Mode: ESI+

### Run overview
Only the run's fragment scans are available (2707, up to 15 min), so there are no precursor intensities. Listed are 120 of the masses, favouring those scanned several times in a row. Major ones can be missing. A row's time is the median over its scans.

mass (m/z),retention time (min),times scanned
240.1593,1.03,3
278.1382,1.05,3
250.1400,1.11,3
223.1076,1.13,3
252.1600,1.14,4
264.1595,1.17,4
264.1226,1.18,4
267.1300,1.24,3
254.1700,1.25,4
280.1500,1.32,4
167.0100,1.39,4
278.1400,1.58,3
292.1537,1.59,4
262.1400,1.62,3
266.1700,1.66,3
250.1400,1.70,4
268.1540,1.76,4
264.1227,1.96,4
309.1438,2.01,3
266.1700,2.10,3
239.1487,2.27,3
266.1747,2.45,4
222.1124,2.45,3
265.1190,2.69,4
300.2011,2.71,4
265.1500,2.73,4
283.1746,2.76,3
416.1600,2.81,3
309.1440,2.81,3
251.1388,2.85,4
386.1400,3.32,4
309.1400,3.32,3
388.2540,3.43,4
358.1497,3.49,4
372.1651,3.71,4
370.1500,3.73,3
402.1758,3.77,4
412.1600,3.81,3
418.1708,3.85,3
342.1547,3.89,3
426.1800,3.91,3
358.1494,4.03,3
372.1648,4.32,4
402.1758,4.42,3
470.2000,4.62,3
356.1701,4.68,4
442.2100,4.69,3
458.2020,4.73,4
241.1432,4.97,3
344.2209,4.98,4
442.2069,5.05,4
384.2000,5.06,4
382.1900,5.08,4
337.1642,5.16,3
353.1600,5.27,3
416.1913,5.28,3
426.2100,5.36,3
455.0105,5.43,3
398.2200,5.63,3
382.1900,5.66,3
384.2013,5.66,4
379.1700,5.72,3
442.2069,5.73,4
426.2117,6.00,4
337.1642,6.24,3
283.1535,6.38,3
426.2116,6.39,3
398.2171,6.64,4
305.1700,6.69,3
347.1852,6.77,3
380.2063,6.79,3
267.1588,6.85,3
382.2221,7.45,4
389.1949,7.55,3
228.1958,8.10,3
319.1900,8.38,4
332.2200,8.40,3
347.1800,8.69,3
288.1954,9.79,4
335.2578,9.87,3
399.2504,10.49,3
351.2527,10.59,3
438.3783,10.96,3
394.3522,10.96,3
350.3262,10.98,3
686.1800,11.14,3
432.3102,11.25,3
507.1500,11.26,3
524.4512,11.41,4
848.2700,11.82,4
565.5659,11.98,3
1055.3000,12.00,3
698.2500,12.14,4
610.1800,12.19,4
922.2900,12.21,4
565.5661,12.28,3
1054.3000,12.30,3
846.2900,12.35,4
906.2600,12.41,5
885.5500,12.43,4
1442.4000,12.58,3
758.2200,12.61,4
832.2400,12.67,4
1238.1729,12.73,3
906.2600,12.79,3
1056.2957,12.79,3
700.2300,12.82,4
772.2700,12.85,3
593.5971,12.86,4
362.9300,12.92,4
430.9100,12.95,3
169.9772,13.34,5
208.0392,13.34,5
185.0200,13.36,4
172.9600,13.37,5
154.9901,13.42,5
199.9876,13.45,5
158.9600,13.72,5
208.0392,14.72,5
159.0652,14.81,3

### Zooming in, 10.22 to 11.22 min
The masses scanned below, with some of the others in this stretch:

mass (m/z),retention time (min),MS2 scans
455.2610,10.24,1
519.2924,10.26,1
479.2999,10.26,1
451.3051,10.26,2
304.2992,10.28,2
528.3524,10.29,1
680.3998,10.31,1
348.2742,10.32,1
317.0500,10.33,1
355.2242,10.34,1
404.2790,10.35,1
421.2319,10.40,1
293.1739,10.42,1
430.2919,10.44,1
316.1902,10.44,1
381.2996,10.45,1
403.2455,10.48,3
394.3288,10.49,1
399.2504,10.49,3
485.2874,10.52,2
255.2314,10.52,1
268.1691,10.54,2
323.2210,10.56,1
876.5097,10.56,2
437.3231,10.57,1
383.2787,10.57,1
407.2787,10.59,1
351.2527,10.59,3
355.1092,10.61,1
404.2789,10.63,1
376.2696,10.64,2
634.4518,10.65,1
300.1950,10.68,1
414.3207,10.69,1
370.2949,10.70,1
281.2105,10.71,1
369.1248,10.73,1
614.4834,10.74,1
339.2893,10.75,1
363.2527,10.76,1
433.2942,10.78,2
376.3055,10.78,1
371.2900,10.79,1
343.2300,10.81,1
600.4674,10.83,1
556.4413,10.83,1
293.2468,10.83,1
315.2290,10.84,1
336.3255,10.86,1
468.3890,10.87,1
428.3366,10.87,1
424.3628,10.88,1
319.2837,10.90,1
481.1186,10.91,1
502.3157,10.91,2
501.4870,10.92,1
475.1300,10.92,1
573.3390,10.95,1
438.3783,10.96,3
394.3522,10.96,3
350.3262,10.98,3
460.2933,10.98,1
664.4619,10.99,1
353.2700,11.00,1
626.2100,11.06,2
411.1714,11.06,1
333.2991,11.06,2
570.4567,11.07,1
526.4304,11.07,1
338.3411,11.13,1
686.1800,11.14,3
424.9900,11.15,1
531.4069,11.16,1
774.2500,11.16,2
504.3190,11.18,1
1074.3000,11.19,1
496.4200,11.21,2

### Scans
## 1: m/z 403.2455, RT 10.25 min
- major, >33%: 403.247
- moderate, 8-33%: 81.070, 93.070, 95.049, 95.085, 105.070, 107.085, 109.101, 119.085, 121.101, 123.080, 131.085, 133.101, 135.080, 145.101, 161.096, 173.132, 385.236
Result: By mass alone: 173.132 C13H17+, 135.080 C9H11O+, 131.085 C10H11+, 123.080 C8H11O+, 119.085 C9H11+, 109.101 C8H13+, 107.085 C8H11+, 105.070 C8H9+, 95.085 C7H11+, 95.049 C6H7O+, 93.070 C7H9+, 81.070 C6H9+.

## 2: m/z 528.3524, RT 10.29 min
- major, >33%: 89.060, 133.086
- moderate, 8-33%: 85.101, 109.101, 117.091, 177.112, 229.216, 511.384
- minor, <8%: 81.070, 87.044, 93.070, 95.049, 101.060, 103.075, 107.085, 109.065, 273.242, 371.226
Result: By mass alone: 117.091 C6H13O2+, 109.101 C8H13+, 109.065 C7H9O+, 107.085 C8H11+, 103.075 C5H11O2+, 101.060 C5H9O2+, 95.049 C6H7O+, 93.070 C7H9+, 89.060 C4H9O2+, 87.044 C4H7O2+, 85.101 C6H13+, 81.070 C6H9+. Commonly read as 89.060 (polyethylene glycol unit), though other structures fit.

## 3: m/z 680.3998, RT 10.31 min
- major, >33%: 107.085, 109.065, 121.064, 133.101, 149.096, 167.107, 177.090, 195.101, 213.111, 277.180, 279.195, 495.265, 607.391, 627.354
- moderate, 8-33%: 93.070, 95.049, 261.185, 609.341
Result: By mass alone: 167.107 C10H15O2+, 149.096 C10H13O+, 121.064 C8H9O+, 109.065 C7H9O+, 107.085 C8H11+, 95.049 C6H7O+, 93.070 C7H9+.

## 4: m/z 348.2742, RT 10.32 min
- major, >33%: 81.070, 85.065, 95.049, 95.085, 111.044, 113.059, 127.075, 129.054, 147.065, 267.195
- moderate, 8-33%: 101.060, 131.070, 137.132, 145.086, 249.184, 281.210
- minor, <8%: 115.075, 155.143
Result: By mass alone: 155.143 C10H19O+, 137.132 C10H17+, 131.070 C6H11O3+, 129.054 C6H9O3+, 127.075 C7H11O2+, 115.075 C6H11O2+, 113.059 C6H9O2+, 111.044 C6H7O2+, 101.060 C5H9O2+, 95.085 C7H11+, 95.049 C6H7O+, 85.065 C5H9O+, 81.070 C6H9+.

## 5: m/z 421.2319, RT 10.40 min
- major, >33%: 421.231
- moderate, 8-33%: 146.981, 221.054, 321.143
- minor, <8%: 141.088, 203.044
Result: [M+Na]+, C18H39O7P, CCCCOCCOP(=O)(OCCOCCCC)OCCOCCCC, Tri(butoxyethyl)phosphate [level 2]. Belongs to Organic acids and derivatives > Organic phosphoric acids and derivatives.
Peak formulas, by exact mass: 141.088 = C6H14NaO2+ | 146.981 = C2H5NaO4P+ | 203.044 = C6H13NaO4P+ | 221.054 = C6H15NaO5P+ | 321.143 = C12H27NaO6P+ | 421.231 = precursor

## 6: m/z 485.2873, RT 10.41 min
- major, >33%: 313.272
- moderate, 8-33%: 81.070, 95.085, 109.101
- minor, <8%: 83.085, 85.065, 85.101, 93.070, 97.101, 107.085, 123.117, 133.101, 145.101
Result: By mass alone: 109.101 C8H13+, 95.085 C7H11+, 85.101 C6H13+, 81.070 C6H9+. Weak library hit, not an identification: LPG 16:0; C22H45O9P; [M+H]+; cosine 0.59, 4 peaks.

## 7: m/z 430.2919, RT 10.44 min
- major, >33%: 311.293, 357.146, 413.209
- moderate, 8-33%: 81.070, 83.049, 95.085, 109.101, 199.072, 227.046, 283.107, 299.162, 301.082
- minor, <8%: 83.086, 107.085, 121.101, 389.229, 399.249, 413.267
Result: By mass alone: 109.101 C8H13+, 107.085 C8H11+, 95.085 C7H11+, 83.086 C6H11+, 83.049 C5H7O+, 81.070 C6H9+.

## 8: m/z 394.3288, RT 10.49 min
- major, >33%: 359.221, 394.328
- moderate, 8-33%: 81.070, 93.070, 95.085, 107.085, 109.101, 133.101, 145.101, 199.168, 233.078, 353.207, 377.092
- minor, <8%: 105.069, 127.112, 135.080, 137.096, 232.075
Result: By mass alone: 137.096 C9H13O+, 127.112 C8H15O+, 109.101 C8H13+, 107.085 C8H11+, 105.069 C8H9+, 95.085 C7H11+, 93.070 C7H9+, 81.070 C6H9+.

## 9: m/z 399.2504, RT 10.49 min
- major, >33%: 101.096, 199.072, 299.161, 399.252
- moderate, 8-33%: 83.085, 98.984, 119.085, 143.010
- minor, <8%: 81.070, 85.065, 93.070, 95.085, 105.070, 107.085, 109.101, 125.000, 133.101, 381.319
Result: By mass alone: 119.085 C9H11+, 109.101 C8H13+, 107.085 C8H11+, 105.070 C8H9+, 101.096 C6H13O+, 95.085 C7H11+, 93.070 C7H9+, 85.065 C5H9O+, 83.085 C6H11+, 81.070 C6H9+. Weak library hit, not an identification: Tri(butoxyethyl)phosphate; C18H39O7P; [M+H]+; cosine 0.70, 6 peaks.

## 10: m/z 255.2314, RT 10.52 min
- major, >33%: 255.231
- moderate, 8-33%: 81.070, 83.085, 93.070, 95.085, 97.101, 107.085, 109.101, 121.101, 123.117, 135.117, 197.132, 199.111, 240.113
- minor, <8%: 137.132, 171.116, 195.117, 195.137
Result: By mass alone: 137.132 C10H17+, 123.117 C9H15+, 109.101 C8H13+, 97.101 C7H13+, 95.085 C7H11+, 83.085 C6H11+, 81.070 C6H9+.

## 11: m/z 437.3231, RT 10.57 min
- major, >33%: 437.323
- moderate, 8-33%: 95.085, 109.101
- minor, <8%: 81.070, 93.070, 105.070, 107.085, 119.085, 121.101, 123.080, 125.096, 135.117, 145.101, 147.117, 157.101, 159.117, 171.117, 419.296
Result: By mass alone: 171.117 C13H15+, 159.117 C12H15+, 157.101 C12H13+, 147.117 C11H15+, 135.117 C10H15+, 125.096 C8H13O+, 123.080 C8H11O+, 119.085 C9H11+, 109.101 C8H13+, 107.085 C8H11+, 105.070 C8H9+, 95.085 C7H11+, 93.070 C7H9+, 81.070 C6H9+.

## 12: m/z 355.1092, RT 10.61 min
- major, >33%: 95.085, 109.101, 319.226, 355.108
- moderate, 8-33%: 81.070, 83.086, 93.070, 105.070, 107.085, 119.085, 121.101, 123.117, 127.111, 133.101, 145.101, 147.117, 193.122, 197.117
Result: By mass alone: 147.117 C11H15+, 127.111 C8H15O+, 123.117 C9H15+, 119.085 C9H11+, 109.101 C8H13+, 107.085 C8H11+, 105.070 C8H9+, 95.085 C7H11+, 93.070 C7H9+, 83.086 C6H11+, 81.070 C6H9+.

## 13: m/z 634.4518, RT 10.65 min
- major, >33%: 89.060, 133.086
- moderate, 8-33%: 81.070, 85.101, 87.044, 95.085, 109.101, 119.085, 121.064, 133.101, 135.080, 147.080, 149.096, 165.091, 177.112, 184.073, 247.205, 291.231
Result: Formula C33H60O10, ion [M+NH4]+. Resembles Nonoxynol-9 (C(O)COCCOCCOCCOCCOCCOCCOCCOCCOc1ccc(CCCCCCCCC)cc1) but not peak for peak; possibly an isomer. Class: Phenol ethers.
Peak formulas, by exact mass: 85.101 = C6H13+ | 87.044 = C4H7O2+ | 89.060 = C4H9O2+ | 119.085 = C9H11+ | 121.064 = C8H9O+ | 135.080 = C9H11O+ | 147.080 = C10H11O+ | 149.096 = C10H13O+ | 165.091 = C10H13O2+ | 177.112 = C8H17O4+ | 247.205 = C17H27O+ | 291.231 = C19H31O2+

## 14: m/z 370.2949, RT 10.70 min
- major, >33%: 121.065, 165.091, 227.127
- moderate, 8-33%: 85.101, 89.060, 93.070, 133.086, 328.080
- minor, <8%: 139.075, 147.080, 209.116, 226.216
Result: Level 3: C21H36O4 | [M+NH4]+ | MG 18:3 or isomer. Class: monoacylglycerol.
Peak formulas, by exact mass: 85.101 = C6H13+ | 93.070 = C7H9+ | 121.065 = C8H9O+ | 139.075 = C8H11O2+ | 147.080 = C10H11O+ | 165.091 = C10H13O2+ | 227.127 = C12H19O4+

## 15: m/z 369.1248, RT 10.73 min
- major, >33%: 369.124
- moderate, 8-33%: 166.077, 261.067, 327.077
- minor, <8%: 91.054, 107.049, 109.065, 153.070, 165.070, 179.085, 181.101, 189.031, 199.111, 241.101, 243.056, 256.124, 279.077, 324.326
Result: Tentative: Tris(4-methylphenyl) phosphate (C21H21O4P, [M+H]+), Cc1ccc(OP(=O)(Oc2ccc(C)cc2)Oc2ccc(C)cc2)cc1, or a close isomer. Alternative with the same formula: Tri-o-tolyl phosphate (Cc1ccccc1OP(=O)(Oc1ccccc1C)Oc1ccccc1C).
Peak formulas, by exact mass: 91.054 = C7H7+ | 107.049 = C7H7O+ | 109.065 = C7H9O+ | 153.070 = C12H9+ | 165.070 = C13H9+ | 166.077 = C13H10+• | 179.085 = C14H11+ | 181.101 = C14H13+ | 189.031 = C7H10O4P+ | 199.111 = C14H15O+ | 241.101 = C19H13+ | 256.124 = C20H16+• | 261.067 = C14H14O3P+ | 279.077 = C14H16O4P+ | 369.124 = precursor

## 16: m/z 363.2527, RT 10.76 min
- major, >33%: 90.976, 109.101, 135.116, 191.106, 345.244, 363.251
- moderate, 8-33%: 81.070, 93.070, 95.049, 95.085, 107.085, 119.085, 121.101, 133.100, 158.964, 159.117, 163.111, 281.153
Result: By mass alone: 163.111 C11H15O+, 159.117 C12H15+, 135.116 C10H15+, 119.085 C9H11+, 109.101 C8H13+, 107.085 C8H11+, 95.085 C7H11+, 95.049 C6H7O+, 93.070 C7H9+, 81.070 C6H9+.

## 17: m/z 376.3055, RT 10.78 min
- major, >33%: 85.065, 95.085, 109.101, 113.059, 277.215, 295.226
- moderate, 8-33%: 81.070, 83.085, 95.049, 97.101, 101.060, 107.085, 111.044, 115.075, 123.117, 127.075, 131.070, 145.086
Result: By mass alone: 131.070 C6H11O3+, 127.075 C7H11O2+, 123.117 C9H15+, 115.075 C6H11O2+, 113.059 C6H9O2+, 111.044 C6H7O2+, 109.101 C8H13+, 107.085 C8H11+, 101.060 C5H9O2+, 97.101 C7H13+, 95.085 C7H11+, 95.049 C6H7O+, 85.065 C5H9O+, 83.085 C6H11+, 81.070 C6H9+.

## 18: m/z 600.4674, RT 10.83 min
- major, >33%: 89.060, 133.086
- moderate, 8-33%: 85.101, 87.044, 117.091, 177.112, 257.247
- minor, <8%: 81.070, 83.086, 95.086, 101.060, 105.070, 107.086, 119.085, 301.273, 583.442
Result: [M+NH4]+ of C30H62O10. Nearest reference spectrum Polidocanol, CCCCCCCCCCCCOCCOCCOCCOCCOCCOCCOCCOCCOCCO; the fit is partial, so an isomer is as likely. Branching and double-bond position are not determined by this spectrum. (Organic oxygen compounds > Organooxygen compounds).
Peak formulas, by exact mass: 83.086 = C6H11+ | 85.101 = C6H13+ | 87.044 = C4H7O2+ | 89.060 = C4H9O2+ | 117.091 = C6H13O2+ | 177.112 = C8H17O4+ | 257.247 = C16H33O2+ | 301.273 = C18H37O3+ | 583.442 = C30H63O10+

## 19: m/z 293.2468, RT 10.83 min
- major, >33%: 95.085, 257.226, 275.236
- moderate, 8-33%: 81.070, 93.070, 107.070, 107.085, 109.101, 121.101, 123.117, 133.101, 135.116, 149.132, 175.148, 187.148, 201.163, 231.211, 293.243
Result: C19H32O2, seen as [M+H]+. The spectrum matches Androstane-3,17-diol, CC12CCC3C(CCC4CC(O)CCC43C)C1CCC2O (MSI level 2). Compound class: Lipids and lipid-like molecules > Steroids and steroid derivatives.
Peak formulas, by exact mass: 81.070 = C6H9+ | 93.070 = C7H9+ | 95.085 = C7H11+ | 107.085 = C8H11+ | 109.101 = C8H13+ | 123.117 = C9H15+ | 135.116 = C10H15+ | 149.132 = C11H17+ | 175.148 = C13H19+ | 231.211 = C17H27+ | 257.226 = C19H29+ | 275.236 = C19H31O+

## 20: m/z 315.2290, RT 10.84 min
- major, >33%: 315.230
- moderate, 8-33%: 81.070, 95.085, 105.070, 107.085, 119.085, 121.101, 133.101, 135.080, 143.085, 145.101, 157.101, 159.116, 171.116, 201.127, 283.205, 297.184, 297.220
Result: Appears at about the same time as scan 19, and the two masses fit one molecule, C19H32O2, as [M+H]+ there and [M+Na]+ here. Going by this scan only: By mass alone: 135.080 C9H11O+, 119.085 C9H11+, 107.085 C8H11+, 105.070 C8H9+, 95.085 C7H11+, 81.070 C6H9+.

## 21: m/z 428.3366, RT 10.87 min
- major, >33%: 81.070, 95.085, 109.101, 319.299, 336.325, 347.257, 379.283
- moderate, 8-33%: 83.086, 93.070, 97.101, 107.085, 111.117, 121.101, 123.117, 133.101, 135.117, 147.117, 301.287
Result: By mass alone: 147.117 C11H15+, 135.117 C10H15+, 123.117 C9H15+, 111.117 C8H15+, 109.101 C8H13+, 107.085 C8H11+, 97.101 C7H13+, 95.085 C7H11+, 93.070 C7H9+, 83.086 C6H11+, 81.070 C6H9+.

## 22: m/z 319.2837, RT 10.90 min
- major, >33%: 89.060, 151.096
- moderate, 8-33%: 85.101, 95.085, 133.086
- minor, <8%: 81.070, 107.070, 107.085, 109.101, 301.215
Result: Tentative: Triethylene Glycol Monododecyl Ether (C18H38O4, [M+H]+), CCCCCCCCCCCCOCCOCCOCCO, or a close isomer. Chain, branch and double-bond positions are not determined.
Peak formulas, by exact mass: 85.101 = C6H13+ | 107.070 = C4H11O3+ | 151.096 = C6H15O4+

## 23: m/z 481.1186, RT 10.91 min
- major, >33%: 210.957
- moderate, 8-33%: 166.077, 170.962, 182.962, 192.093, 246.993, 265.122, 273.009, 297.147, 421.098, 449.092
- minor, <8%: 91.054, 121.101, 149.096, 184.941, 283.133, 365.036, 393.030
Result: By mass alone: 149.096 C10H13O+, 91.054 C7H7+.

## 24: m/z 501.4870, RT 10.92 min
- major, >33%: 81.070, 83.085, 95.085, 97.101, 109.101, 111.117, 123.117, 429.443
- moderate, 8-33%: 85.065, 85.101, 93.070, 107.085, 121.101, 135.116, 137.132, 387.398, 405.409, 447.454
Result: By mass alone: 137.132 C10H17+, 135.116 C10H15+, 123.117 C9H15+, 111.117 C8H15+, 109.101 C8H13+, 107.085 C8H11+, 97.101 C7H13+, 95.085 C7H11+, 93.070 C7H9+, 85.101 C6H13+, 85.065 C5H9O+, 83.085 C6H11+, 81.070 C6H9+.

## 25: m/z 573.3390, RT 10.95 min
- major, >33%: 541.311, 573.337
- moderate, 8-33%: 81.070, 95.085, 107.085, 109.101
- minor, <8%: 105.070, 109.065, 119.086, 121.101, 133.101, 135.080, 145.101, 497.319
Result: By mass alone: 109.101 C8H13+, 107.085 C8H11+, 95.085 C7H11+, 81.070 C6H9+.

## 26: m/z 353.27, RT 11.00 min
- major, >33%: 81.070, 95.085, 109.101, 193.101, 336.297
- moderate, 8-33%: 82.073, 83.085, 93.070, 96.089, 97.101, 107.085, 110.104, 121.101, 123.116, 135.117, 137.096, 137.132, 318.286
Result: By mass alone: 137.132 C10H17+, 137.096 C9H13O+, 135.117 C10H15+, 123.116 C9H15+, 109.101 C8H13+, 107.085 C8H11+, 97.101 C7H13+, 95.085 C7H11+, 93.070 C7H9+, 83.085 C6H11+, 81.070 C6H9+.

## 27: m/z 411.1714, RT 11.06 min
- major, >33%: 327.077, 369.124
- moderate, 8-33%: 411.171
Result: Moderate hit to Bis(2-isopropylphenyl) phenyl phosphate, CC(C)c1ccccc1OP(=O)(Oc1ccccc1)Oc1ccccc1C(C)C; C24H27O4P as [M+H]+. The formula is firmer than the structure.
Peak formulas, by exact mass: 327.077 = C18H16O4P+ | 369.124 = C21H22O4P+ | 411.171 = precursor

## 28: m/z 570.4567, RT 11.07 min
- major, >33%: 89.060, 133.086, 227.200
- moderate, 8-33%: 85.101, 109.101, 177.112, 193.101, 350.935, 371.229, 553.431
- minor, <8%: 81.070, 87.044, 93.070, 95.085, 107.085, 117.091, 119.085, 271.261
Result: By mass alone: 119.085 C9H11+, 117.091 C6H13O2+, 109.101 C8H13+, 107.085 C8H11+, 95.085 C7H11+, 93.070 C7H9+, 89.060 C4H9O2+, 87.044 C4H7O2+, 85.101 C6H13+, 81.070 C6H9+. Commonly read as 89.060 (polyethylene glycol unit), though other structures fit.

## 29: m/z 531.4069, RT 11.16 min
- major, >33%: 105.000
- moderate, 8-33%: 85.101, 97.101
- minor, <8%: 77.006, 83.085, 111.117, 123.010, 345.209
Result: Level 3: C30H58O5S | [M+H]+ | CCCCCCCCCCCCOC(=O)CCSCCC(=O)OCCCCCCC(O)CCCCC or isomer Chain, branch and double-bond positions are not determined. Compound class: Organic acids and derivatives > Carboxylic acids and derivatives.
Peak formulas, by exact mass: 77.006 = C2H5OS+ | 83.085 = C6H11+ | 85.101 = C6H13+ | 97.101 = C7H13+ | 105.000 = C3H5O2S+ | 111.117 = C8H15+ | 123.010 = C3H7O3S+ | 345.209 = C18H33O4S+

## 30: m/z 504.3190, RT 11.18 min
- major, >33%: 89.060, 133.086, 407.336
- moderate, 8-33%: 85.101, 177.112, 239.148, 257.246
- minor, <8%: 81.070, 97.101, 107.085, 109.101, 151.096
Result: By mass alone: 151.096 C6H15O4+, 109.101 C8H13+, 107.085 C8H11+, 89.060 C4H9O2+, 85.101 C6H13+. Commonly read as 89.060 (polyethylene glycol unit), though other structures fit.

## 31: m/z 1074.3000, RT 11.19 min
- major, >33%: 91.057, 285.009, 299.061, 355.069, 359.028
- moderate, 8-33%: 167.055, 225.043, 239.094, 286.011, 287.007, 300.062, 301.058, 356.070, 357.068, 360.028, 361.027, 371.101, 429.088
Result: Likely siloxane background ion. Confidence 0.95.

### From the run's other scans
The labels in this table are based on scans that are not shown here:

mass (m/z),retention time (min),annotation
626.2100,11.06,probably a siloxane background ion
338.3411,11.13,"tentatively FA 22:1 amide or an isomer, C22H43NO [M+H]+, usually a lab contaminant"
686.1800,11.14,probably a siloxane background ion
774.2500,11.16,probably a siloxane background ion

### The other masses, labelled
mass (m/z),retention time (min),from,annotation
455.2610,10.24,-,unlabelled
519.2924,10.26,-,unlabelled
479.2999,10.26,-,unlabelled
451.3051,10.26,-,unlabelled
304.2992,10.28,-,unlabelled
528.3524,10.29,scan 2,unlabelled
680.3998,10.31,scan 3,unlabelled
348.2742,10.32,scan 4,unlabelled
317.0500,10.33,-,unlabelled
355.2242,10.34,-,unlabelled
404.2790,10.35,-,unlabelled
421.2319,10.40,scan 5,"putatively Tri(butoxyethyl)phosphate, C18H39O7P [M+Na]+, usually a lab contaminant"
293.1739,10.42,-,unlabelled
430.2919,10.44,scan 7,unlabelled
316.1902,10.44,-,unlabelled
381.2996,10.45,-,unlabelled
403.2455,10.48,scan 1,unlabelled
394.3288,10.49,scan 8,unlabelled
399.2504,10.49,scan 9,unlabelled
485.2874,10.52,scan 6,unlabelled
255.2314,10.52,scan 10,unlabelled
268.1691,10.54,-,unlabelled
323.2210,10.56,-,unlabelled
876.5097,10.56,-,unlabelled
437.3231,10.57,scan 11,unlabelled
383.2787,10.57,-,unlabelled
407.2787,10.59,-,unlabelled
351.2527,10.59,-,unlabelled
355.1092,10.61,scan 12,unlabelled
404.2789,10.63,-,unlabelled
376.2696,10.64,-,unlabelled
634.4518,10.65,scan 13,"tentatively Nonoxynol-9 or an isomer, C33H60O10 [M+NH4]+, usually a lab contaminant"
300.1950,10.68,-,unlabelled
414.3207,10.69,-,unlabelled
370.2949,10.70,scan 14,"tentatively MG 18:3 or an isomer, C21H36O4 [M+NH4]+"
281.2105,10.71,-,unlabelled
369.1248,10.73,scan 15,"tentatively Tris(4-methylphenyl) phosphate or an isomer, C21H21O4P [M+H]+, usually a lab contaminant"
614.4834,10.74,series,"likely an ethoxylated polymer, one of a series 44.026 Da apart in neutral mass"
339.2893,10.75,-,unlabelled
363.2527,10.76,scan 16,unlabelled
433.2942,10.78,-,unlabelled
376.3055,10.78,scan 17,unlabelled
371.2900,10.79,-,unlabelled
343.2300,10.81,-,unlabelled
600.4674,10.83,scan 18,"tentatively Polidocanol or an isomer, C30H62O10 [M+NH4]+, usually a lab contaminant"
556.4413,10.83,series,"likely an ethoxylated polymer, one of a series 44.026 Da apart in neutral mass"
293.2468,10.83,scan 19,"putatively Androstane-3,17-diol, C19H32O2 [M+H]+"
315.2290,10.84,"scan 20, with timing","probably [M+Na]+ of the molecule that gives 293.2468 (putatively Androstane-3,17-diol)"
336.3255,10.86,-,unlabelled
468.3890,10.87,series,"likely an ethoxylated polymer, one of a series 44.026 Da apart in neutral mass"
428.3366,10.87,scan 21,unlabelled
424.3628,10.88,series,"likely an ethoxylated polymer, one of a series 44.026 Da apart in neutral mass"
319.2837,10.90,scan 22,"tentatively Triethylene Glycol Monododecyl Ether or an isomer, C18H38O4 [M+H]+, usually a lab contaminant"
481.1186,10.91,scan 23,unlabelled
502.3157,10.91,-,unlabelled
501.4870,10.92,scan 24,unlabelled
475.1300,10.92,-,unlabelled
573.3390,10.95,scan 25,unlabelled
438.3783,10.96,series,"likely an ethoxylated polymer, one of a series 44.026 Da apart in neutral mass"
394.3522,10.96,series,"likely an ethoxylated polymer, one of a series 44.026 Da apart in neutral mass"
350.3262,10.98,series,"likely an ethoxylated polymer, one of a series 44.026 Da apart in neutral mass"
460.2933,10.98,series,"likely an ethoxylated polymer, one of a series 44.026 Da apart in neutral mass"
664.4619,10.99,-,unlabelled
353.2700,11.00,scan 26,unlabelled
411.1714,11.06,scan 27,"tentatively Bis(2-isopropylphenyl) phenyl phosphate or an isomer, C24H27O4P [M+H]+, usually a lab contaminant"
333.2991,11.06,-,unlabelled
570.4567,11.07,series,"likely an ethoxylated polymer, one of a series 44.026 Da apart in neutral mass"
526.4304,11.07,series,"likely an ethoxylated polymer, one of a series 44.026 Da apart in neutral mass"
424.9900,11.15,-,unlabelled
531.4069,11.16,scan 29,"tentatively CCCCCCCCCCCCOC(=O)CCSCCC(=O)OCCCCCCC(O)CCCCC or an isomer, C30H58O5S [M+H]+, usually a lab contaminant"
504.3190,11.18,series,"likely an ethoxylated polymer, one of a series 44.026 Da apart in neutral mass"
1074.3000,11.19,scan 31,probably a siloxane background ion
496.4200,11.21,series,"likely an ethoxylated polymer, one of a series 44.026 Da apart in neutral mass"

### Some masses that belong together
- At 10.83 min, 2 masses probably come from one molecule, putatively Androstane-3,17-diol (C19H32O2): 293.2468 [M+H]+ and 315.2290 [M+Na]+.